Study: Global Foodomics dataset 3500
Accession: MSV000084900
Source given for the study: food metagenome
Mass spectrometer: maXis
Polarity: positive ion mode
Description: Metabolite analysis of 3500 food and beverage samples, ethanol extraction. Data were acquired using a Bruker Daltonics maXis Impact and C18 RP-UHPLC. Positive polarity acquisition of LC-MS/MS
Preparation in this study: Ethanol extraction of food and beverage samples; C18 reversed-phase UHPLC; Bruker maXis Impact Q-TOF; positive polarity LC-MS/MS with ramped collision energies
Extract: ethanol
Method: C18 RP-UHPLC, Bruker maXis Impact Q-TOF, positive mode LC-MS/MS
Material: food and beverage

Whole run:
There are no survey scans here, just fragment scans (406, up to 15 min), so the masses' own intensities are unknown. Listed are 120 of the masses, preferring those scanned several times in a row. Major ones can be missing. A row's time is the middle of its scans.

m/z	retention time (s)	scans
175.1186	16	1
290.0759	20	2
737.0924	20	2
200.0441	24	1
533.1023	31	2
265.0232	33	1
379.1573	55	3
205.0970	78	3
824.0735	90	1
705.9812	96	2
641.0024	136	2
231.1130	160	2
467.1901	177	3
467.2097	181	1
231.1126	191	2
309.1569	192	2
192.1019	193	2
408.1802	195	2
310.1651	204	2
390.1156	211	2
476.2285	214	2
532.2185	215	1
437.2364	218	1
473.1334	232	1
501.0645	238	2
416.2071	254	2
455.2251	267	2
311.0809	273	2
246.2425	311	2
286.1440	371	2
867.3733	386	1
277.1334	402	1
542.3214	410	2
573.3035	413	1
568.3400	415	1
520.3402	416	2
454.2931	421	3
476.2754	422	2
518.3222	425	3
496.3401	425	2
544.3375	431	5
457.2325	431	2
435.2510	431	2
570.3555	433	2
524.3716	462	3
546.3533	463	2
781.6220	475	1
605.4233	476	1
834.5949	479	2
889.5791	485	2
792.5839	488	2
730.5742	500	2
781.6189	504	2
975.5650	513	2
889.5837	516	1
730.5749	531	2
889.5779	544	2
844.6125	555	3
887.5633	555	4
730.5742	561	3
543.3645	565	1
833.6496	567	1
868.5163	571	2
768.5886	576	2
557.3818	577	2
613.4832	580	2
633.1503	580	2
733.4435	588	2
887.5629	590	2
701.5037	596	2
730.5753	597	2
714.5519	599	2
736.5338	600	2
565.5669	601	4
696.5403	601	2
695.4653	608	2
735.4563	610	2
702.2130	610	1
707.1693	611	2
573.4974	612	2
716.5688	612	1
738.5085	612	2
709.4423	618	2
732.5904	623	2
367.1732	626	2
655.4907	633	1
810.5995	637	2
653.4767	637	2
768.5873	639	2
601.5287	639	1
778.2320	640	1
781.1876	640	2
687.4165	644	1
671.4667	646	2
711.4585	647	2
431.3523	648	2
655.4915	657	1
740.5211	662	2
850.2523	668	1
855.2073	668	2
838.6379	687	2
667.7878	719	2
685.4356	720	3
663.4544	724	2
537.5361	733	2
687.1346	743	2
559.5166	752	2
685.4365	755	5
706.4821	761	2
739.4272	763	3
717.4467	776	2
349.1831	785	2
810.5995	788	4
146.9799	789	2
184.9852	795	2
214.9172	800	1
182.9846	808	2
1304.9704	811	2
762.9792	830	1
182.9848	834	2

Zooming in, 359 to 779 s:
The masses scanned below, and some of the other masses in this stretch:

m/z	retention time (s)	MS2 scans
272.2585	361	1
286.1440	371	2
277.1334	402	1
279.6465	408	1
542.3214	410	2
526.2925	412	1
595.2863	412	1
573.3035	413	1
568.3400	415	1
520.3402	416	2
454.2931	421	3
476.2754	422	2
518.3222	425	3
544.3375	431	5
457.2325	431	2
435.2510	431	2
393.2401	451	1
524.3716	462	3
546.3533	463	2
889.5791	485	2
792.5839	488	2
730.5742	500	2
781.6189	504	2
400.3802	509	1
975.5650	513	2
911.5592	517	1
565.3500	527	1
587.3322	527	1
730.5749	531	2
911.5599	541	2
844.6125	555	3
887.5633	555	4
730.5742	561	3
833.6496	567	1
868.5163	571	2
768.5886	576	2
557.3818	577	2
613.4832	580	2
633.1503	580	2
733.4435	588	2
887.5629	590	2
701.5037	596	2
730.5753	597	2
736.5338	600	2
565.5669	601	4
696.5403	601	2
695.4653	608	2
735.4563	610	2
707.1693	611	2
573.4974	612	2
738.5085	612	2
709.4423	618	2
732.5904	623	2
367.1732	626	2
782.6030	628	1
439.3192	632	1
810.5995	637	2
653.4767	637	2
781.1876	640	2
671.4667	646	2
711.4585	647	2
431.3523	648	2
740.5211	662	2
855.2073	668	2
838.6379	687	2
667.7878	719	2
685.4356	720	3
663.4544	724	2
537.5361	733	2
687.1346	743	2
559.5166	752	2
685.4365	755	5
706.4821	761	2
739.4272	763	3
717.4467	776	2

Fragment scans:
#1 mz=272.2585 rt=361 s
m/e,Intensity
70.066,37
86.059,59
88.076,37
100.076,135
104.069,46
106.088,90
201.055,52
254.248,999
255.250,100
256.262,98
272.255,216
Likely formula C16H33NO2 ([M+H]+, ion C16H34NO2+). (p = 0.79).
Peaks:
- 86.059 = C4H8NO+
- 100.076 = C5H10NO+
- 254.248 = C16H32NO+ (H2O lost)
- 272.255 = precursor
Structure candidates for C16H33NO2 [M+H]+, most likely first:
- CCCCCCCCCCCCN1CCOC(O)C1 (in silico), p=11%
- other, p=89%

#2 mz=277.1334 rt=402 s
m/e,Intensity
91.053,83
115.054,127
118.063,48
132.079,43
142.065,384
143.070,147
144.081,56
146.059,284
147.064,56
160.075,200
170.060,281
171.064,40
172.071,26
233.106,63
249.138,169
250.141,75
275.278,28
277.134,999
Mass differences fit CO to 249.138. By mass alone: 172.071 C6H10N3O3+, 144.081 C10H10N+, 142.065 C10H8N+, 115.054 C9H7+. No confident formula. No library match.

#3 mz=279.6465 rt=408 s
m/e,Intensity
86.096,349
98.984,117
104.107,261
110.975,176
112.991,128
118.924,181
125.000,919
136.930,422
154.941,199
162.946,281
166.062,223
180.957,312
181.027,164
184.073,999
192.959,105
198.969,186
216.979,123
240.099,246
Reads as inorganic or metal-containing ion. A better scan would help confirm this. (p = 0.78)

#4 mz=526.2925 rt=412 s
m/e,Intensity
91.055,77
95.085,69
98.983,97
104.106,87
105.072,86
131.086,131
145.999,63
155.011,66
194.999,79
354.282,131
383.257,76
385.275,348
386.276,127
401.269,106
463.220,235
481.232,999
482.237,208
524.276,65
Composition C27H45NO7P+; not identified further. A better scan would help confirm this.

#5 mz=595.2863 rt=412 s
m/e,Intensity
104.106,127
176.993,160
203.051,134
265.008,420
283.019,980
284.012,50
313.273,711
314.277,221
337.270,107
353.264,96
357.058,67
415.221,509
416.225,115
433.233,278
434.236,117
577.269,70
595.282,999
Probably LPI 16:0, C25H49O12P, as [M+Na]+. (p = 0.73).
Peaks:
- 176.993 = C3H7NaO5P+
- 265.008 = C6H11NaO8P+
- 283.019 = C6H13NaO9P+
- 313.273 = C19H37O3+
- 337.270 = C19H38NaO3+
- 357.058 = C11H18O11P+
- 415.221 = C19H37NaO6P+
- 595.282 = precursor

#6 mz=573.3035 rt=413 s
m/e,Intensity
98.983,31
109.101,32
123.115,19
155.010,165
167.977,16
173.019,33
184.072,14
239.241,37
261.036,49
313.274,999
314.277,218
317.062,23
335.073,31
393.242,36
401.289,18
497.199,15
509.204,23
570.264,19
Appears at about the same time as scan 5, and together they fit one molecule, C25H49O12P, as [M+Na]+ there and [M+H]+ here. Probably LPI 16:0, C25H49O12P, as [M+H]+. (p = 0.89).
Peaks:
- 155.010 = C3H8O5P+
- 261.036 = C6H14O9P+
- 313.274 = C19H37O3+

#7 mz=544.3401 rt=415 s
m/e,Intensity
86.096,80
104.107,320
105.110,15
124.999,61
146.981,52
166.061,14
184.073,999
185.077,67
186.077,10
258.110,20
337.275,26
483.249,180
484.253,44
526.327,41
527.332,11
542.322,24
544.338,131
Probably LPC 20:4, C28H50NO7P, as [M+H]+. (p = 0.73).
Peaks:
- 86.096 = C5H12N+
- 104.107 = C5H14NO+
- 124.999 = C2H6O4P+
- 184.073 = C5H15NO4P+
- 526.327 = C28H49NO6P+ (H2O lost)
- 544.338 = precursor

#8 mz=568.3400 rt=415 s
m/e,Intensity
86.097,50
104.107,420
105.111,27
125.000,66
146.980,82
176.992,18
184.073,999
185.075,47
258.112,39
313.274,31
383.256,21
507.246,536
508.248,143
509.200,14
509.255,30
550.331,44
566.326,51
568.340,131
Probably LPC 22:6, C30H50NO7P, as [M+H]+. (p = 0.79).
Peaks:
- 86.097 = C5H12N+
- 104.107 = C5H14NO+
- 125.000 = C2H6O4P+
- 184.073 = C5H15NO4P+
- 568.340 = precursor

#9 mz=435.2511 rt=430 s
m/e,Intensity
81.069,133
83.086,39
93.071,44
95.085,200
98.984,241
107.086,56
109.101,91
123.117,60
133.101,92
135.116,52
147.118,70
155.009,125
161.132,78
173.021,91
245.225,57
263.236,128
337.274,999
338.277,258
Tentatively the lipid LPA 18:2 (C21H39O7P, [M+H]+). (p = 0.57).
Peaks:
- 81.069 = C6H9+
- 95.085 = C7H11+
- 98.984 = H4O4P+
- 107.086 = C8H11+
- 109.101 = C8H13+
- 123.117 = C9H15+
- 133.101 = C10H13+
- 135.116 = C10H15+
- 147.118 = C11H15+
- 155.009 = C3H8O5P+
- 161.132 = C12H17+
- 173.021 = C3H10O6P+
- 263.236 = C18H31O+
- 337.274 = C21H37O3+ (H3PO4 lost)

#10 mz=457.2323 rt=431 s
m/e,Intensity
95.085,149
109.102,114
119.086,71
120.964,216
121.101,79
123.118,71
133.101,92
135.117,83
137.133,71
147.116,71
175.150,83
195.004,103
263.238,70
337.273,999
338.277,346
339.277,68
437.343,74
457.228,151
Elutes with scan 9, and together they fit one molecule, C21H39O7P, as [M+H]+ there and [M+Na]+ here. The ion is then C21H39NaO7P+.

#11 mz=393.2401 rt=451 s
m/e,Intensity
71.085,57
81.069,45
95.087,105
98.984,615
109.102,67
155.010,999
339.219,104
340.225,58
Composition C19H38O6P+; not identified further. (p = 0.99). Class: Glycerophospholipids.
Peaks:
- 71.085 = C5H11+
- 98.984 = H4O4P+
- 109.102 = C8H13+
- 155.010 = C3H8O5P+

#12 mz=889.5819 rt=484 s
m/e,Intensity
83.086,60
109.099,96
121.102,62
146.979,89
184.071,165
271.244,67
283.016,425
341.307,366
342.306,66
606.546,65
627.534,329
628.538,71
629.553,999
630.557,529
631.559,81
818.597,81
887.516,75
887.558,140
Composition C47H86O13P+; not identified further.

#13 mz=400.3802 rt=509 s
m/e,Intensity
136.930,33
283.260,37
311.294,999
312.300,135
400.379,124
Best ion formula, uncertain: C24H50NO3+. (p = 0.86).
Peaks:
- 311.294 = C20H39O2+ (C4H11NO lost)
- 400.379 = precursor
Structure candidates for C24H50NO3 [M]+, most likely first:
- 2-hydroxyethyl-dimethyl-(2-octadecanoyloxyethyl)azanium, CCCCCCCCCCCCCCCCCC(=O)OCC[N+](C)(C)CCO, p=45%
- other, p=55%

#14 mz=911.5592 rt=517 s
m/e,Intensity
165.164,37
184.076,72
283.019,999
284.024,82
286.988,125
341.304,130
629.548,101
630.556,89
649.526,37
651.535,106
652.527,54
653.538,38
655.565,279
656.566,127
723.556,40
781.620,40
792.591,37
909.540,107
Probably PI 38:3, C47H85O13P, as [M+Na]+. (p = 0.88).
Peaks:
- 283.019 = C6H13NaO9P+
- 341.304 = C21H41O3+
- 651.535 = C43H71O4+
- 655.565 = C43H75O4+

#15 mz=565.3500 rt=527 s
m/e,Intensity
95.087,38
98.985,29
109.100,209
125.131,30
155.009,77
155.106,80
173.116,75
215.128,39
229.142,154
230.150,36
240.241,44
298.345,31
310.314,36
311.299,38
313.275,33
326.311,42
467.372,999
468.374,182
Tentatively the lipid PA 25:1;O (C28H53O9P, [M+H]+). Another ion of the same compound would help confirm this. (p = 0.68).
Peaks:
- 109.100 = C8H13+
- 155.009 = C3H8O5P+
- 155.106 = C9H15O2+
- 173.116 = C9H17O3+
- 467.372 = C28H51O5+ (H3PO4 lost)

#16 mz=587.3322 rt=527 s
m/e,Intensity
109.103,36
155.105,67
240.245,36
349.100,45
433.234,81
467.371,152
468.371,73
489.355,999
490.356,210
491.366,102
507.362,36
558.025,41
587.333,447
Comes out with scan 15, and together they fit one molecule, C28H53O9P, as [M+H]+ there and [M+Na]+ here. Probably PA 25:1;O, C28H53O9P, as [M+Na]+. (p = 0.72).
Peaks:
- 433.234 = C21H38O7P+
- 467.371 = C26H52NaO5+
- 489.355 = C28H50NaO5+ (H3PO4 lost)
- 587.333 = precursor

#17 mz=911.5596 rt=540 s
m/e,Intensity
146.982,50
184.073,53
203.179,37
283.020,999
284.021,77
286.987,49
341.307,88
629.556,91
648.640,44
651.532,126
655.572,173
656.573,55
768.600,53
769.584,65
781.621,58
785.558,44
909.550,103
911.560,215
Probably PI 38:3, C47H85O13P, as [M+Na]+. (p = 0.90).
Peaks:
- 146.982 = C2H5NaO4P+
- 911.560 = precursor

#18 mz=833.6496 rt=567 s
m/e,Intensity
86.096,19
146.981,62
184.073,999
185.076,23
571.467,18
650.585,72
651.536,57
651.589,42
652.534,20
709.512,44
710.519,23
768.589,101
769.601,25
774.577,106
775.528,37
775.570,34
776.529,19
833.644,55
Composition C47H91N2NaO6P+; not identified further. (p = 0.97). Class: Sphingolipids.
Peaks:
- 146.981 = C2H5NaO4P+
- 774.577 = C44H82NNaO6P+ (C3H9N lost)
- 833.644 = precursor

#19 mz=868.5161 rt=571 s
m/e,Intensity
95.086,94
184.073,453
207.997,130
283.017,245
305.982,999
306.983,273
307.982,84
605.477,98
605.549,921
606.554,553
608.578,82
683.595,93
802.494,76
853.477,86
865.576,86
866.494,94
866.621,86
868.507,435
By mass alone: 95.086 C7H11+. No confident formula. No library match.

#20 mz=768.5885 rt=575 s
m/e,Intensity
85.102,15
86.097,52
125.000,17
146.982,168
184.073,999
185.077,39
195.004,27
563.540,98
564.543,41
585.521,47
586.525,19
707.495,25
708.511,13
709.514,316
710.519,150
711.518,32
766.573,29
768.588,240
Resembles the [M+Na]+ spectrum of PC 36:1 (m/z 810.5983); the precursor differs by -C2H2O. 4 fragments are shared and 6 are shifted. So [M+Na]+ of C42H84NO7P. Treat the relationship as a lead only.
Peaks:
- 146.982 = C2H5NaO4P+
- 563.540 = C37H71O3+
- 709.514 = C39H75NaO7P+ (C3H9N lost)
- 768.588 = precursor

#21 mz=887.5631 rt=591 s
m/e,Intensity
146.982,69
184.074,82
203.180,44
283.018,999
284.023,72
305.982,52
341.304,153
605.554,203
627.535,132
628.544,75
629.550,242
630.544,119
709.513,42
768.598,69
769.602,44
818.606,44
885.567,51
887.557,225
Likely formula C45H85O13P ([M+Na]+, ion C45H85NaO13P+). (p = 0.88). Class: Glycerophospholipids.
Peaks:
- 146.982 = C2H5NaO4P+
- 203.180 = C15H23+
- 283.018 = C6H13NaO9P+
- 341.304 = C21H41O3+
- 627.535 = C41H71O4+
- 629.550 = C41H73O4+
- 709.513 = C39H75NaO7P+
- 887.557 = precursor

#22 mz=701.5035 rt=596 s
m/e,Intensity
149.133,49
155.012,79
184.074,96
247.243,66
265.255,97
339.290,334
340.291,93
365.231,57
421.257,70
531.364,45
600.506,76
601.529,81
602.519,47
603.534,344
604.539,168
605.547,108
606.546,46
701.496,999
By mass alone: 149.133 C11H17+. No confident formula. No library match.

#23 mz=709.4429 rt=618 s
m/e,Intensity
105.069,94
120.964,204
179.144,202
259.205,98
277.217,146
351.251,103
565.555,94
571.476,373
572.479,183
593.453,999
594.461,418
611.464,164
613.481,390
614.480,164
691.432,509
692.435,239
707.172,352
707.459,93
Best ion formula, uncertain: C37H67NaO9P+.

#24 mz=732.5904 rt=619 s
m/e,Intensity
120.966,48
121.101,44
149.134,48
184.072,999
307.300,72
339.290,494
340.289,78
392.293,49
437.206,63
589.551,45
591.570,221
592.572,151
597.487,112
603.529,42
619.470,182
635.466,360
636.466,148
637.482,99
Best ion formula, uncertain: C41H83NO7P+. (p = 0.87). Class: Glycerophospholipids. A better scan would help confirm this.
Peaks:
- 121.101 = C9H13+
- 184.072 = C5H15NO4P+
- 307.300 = C21H39O+
- 339.290 = C21H39O3+
- 392.293 = C20H43NO4P+
- 591.570 = C39H75O3+
- 619.470 = C34H68O7P+

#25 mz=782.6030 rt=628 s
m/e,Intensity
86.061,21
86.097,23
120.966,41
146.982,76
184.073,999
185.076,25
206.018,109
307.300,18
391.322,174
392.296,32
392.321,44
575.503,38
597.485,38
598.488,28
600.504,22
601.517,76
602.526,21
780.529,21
Best ion formula, uncertain: C45H85NO7P+. (p = 0.77).
Peaks:
- 184.073 = C5H15NO4P+
- 601.517 = C39H69O4+

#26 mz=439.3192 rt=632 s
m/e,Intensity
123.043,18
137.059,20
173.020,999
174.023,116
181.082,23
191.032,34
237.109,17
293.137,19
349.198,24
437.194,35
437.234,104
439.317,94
Formula candidates: C22H48O6P+, score 0.12. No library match.

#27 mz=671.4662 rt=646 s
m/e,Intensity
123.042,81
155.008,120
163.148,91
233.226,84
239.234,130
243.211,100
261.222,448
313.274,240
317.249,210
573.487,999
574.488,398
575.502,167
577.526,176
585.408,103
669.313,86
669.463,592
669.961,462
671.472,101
Likely formula C37H67O8P ([M+H]+, ion C37H68O8P+).

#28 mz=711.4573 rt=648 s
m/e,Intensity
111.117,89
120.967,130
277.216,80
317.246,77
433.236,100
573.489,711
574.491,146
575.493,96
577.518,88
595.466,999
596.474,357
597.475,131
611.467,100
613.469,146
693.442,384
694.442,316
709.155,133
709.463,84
By mass alone: 111.117 C8H15+. No confident formula. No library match.

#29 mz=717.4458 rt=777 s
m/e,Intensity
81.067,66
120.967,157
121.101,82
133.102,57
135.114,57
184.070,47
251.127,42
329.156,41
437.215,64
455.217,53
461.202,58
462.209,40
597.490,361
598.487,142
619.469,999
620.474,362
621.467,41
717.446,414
Likely formula C39H67O8P ([M+Na]+, ion C39H67NaO8P+). (p = 0.94).
Peaks:
- 120.967 = C2H2O4P+
- 121.101 = C9H13+
- 133.102 = C10H13+
- 251.127 = C14H19O4+
- 455.217 = C21H37NaO7P+
- 619.469 = C39H64NaO4+ (H3PO4 lost)
- 717.446 = precursor

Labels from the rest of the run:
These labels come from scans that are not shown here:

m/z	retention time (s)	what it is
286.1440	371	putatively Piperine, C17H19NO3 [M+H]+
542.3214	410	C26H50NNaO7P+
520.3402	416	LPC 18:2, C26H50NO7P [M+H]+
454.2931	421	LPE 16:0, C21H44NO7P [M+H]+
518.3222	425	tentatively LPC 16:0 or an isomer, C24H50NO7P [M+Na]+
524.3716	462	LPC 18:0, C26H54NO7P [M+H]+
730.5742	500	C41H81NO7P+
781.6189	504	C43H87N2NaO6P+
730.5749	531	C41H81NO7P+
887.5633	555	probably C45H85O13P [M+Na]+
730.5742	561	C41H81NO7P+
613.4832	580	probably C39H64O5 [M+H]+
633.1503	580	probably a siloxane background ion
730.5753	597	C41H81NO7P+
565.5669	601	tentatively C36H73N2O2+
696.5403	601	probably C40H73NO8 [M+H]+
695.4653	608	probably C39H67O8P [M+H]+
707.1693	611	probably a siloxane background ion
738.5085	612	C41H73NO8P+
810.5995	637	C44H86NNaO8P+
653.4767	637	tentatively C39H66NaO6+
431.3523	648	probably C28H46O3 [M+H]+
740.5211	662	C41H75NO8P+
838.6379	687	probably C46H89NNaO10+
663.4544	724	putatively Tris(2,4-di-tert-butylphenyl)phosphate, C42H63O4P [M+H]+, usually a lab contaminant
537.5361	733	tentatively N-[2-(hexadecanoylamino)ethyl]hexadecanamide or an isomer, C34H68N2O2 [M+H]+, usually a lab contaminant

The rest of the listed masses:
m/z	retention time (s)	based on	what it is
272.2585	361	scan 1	probably C16H33NO2 [M+H]+
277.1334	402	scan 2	unknown
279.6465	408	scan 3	probably an inorganic or metal-containing ion
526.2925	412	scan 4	probably C27H45NO7P+
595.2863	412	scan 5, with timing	probably [M+Na]+ of the molecule that gives 573.3035 (likely LPI 16:0)
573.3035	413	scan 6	likely LPI 16:0, C25H49O12P [M+H]+
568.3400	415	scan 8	likely LPC 22:6, C30H50NO7P [M+H]+
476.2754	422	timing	probably [M+Na]+ of the molecule that gives 454.2931 (LPE 16:0)
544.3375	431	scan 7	likely LPC 20:4, C28H50NO7P [M+H]+
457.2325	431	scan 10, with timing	probably [M+Na]+ of the molecule that gives 435.2510 (tentatively LPA 18:2)
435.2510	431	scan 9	tentatively LPA 18:2, C21H39O7P [M+H]+
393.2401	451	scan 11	C19H38O6P+
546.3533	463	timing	probably [M+Na]+ of the molecule that gives 524.3716 (LPC 18:0)
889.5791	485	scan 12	probably C47H86O13P+
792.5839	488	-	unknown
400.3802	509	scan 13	tentatively C24H50NO3+
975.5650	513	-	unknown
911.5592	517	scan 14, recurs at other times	likely PI 38:3, C47H85O13P [M+Na]+ (perhaps background, or a peak's tail)
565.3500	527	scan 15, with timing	probably [M+H]+ of the molecule that gives 587.3322 (likely PA 25:1;O)
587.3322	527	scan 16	likely PA 25:1;O, C28H53O9P [M+Na]+
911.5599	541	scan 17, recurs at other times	likely PI 38:3, C47H85O13P [M+Na]+ (perhaps background, or a peak's tail)
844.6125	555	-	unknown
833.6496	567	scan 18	C47H91N2NaO6P+
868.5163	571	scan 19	unknown
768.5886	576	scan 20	probably C42H84NO7P [M+Na]+
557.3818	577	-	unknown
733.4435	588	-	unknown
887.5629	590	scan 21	probably C45H85O13P [M+Na]+
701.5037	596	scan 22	unknown
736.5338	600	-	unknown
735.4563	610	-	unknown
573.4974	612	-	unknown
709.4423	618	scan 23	tentatively C37H67NaO9P+
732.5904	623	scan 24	tentatively C41H83NO7P+
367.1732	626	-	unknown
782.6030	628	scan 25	tentatively C45H85NO7P+
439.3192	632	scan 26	unknown
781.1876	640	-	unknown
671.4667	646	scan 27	probably C37H67O8P [M+H]+
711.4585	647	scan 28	unknown
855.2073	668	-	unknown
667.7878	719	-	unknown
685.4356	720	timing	probably [M+Na]+ of the molecule that gives 663.4544 (putatively Tris(2,4-di-tert-butylphenyl)phosphate), usually a lab contaminant
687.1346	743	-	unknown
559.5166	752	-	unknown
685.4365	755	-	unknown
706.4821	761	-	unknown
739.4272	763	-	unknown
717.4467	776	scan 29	probably C39H67O8P [M+Na]+

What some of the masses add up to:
- At 413 s, 2 masses probably come from one molecule, likely LPI 16:0 (C25H49O12P): 573.3035 [M+H]+ and 595.2863 [M+Na]+.
- At 421 s, 2 masses probably come from one molecule, LPE 16:0 (C21H44NO7P): 454.2931 [M+H]+ and 476.2754 [M+Na]+.
- At 431 s, 2 masses probably come from one molecule, tentatively LPA 18:2 (C21H39O7P): 435.2510 [M+H]+ and 457.2325 [M+Na]+.
- At 462 s, 2 masses probably come from one molecule, LPC 18:0 (C26H54NO7P): 524.3716 [M+H]+ and 546.3533 [M+Na]+.
- At 527 s, 2 masses probably come from one molecule, likely PA 25:1;O (C28H53O9P): 587.3322 [M+Na]+ and 565.3500 [M+H]+.
- At 724 s, 2 masses probably come from one molecule, putatively Tris(2,4-di-tert-butylphenyl)phosphate (C42H63O4P), usually a lab contaminant: 663.4544 [M+H]+ and 685.4356 [M+Na]+.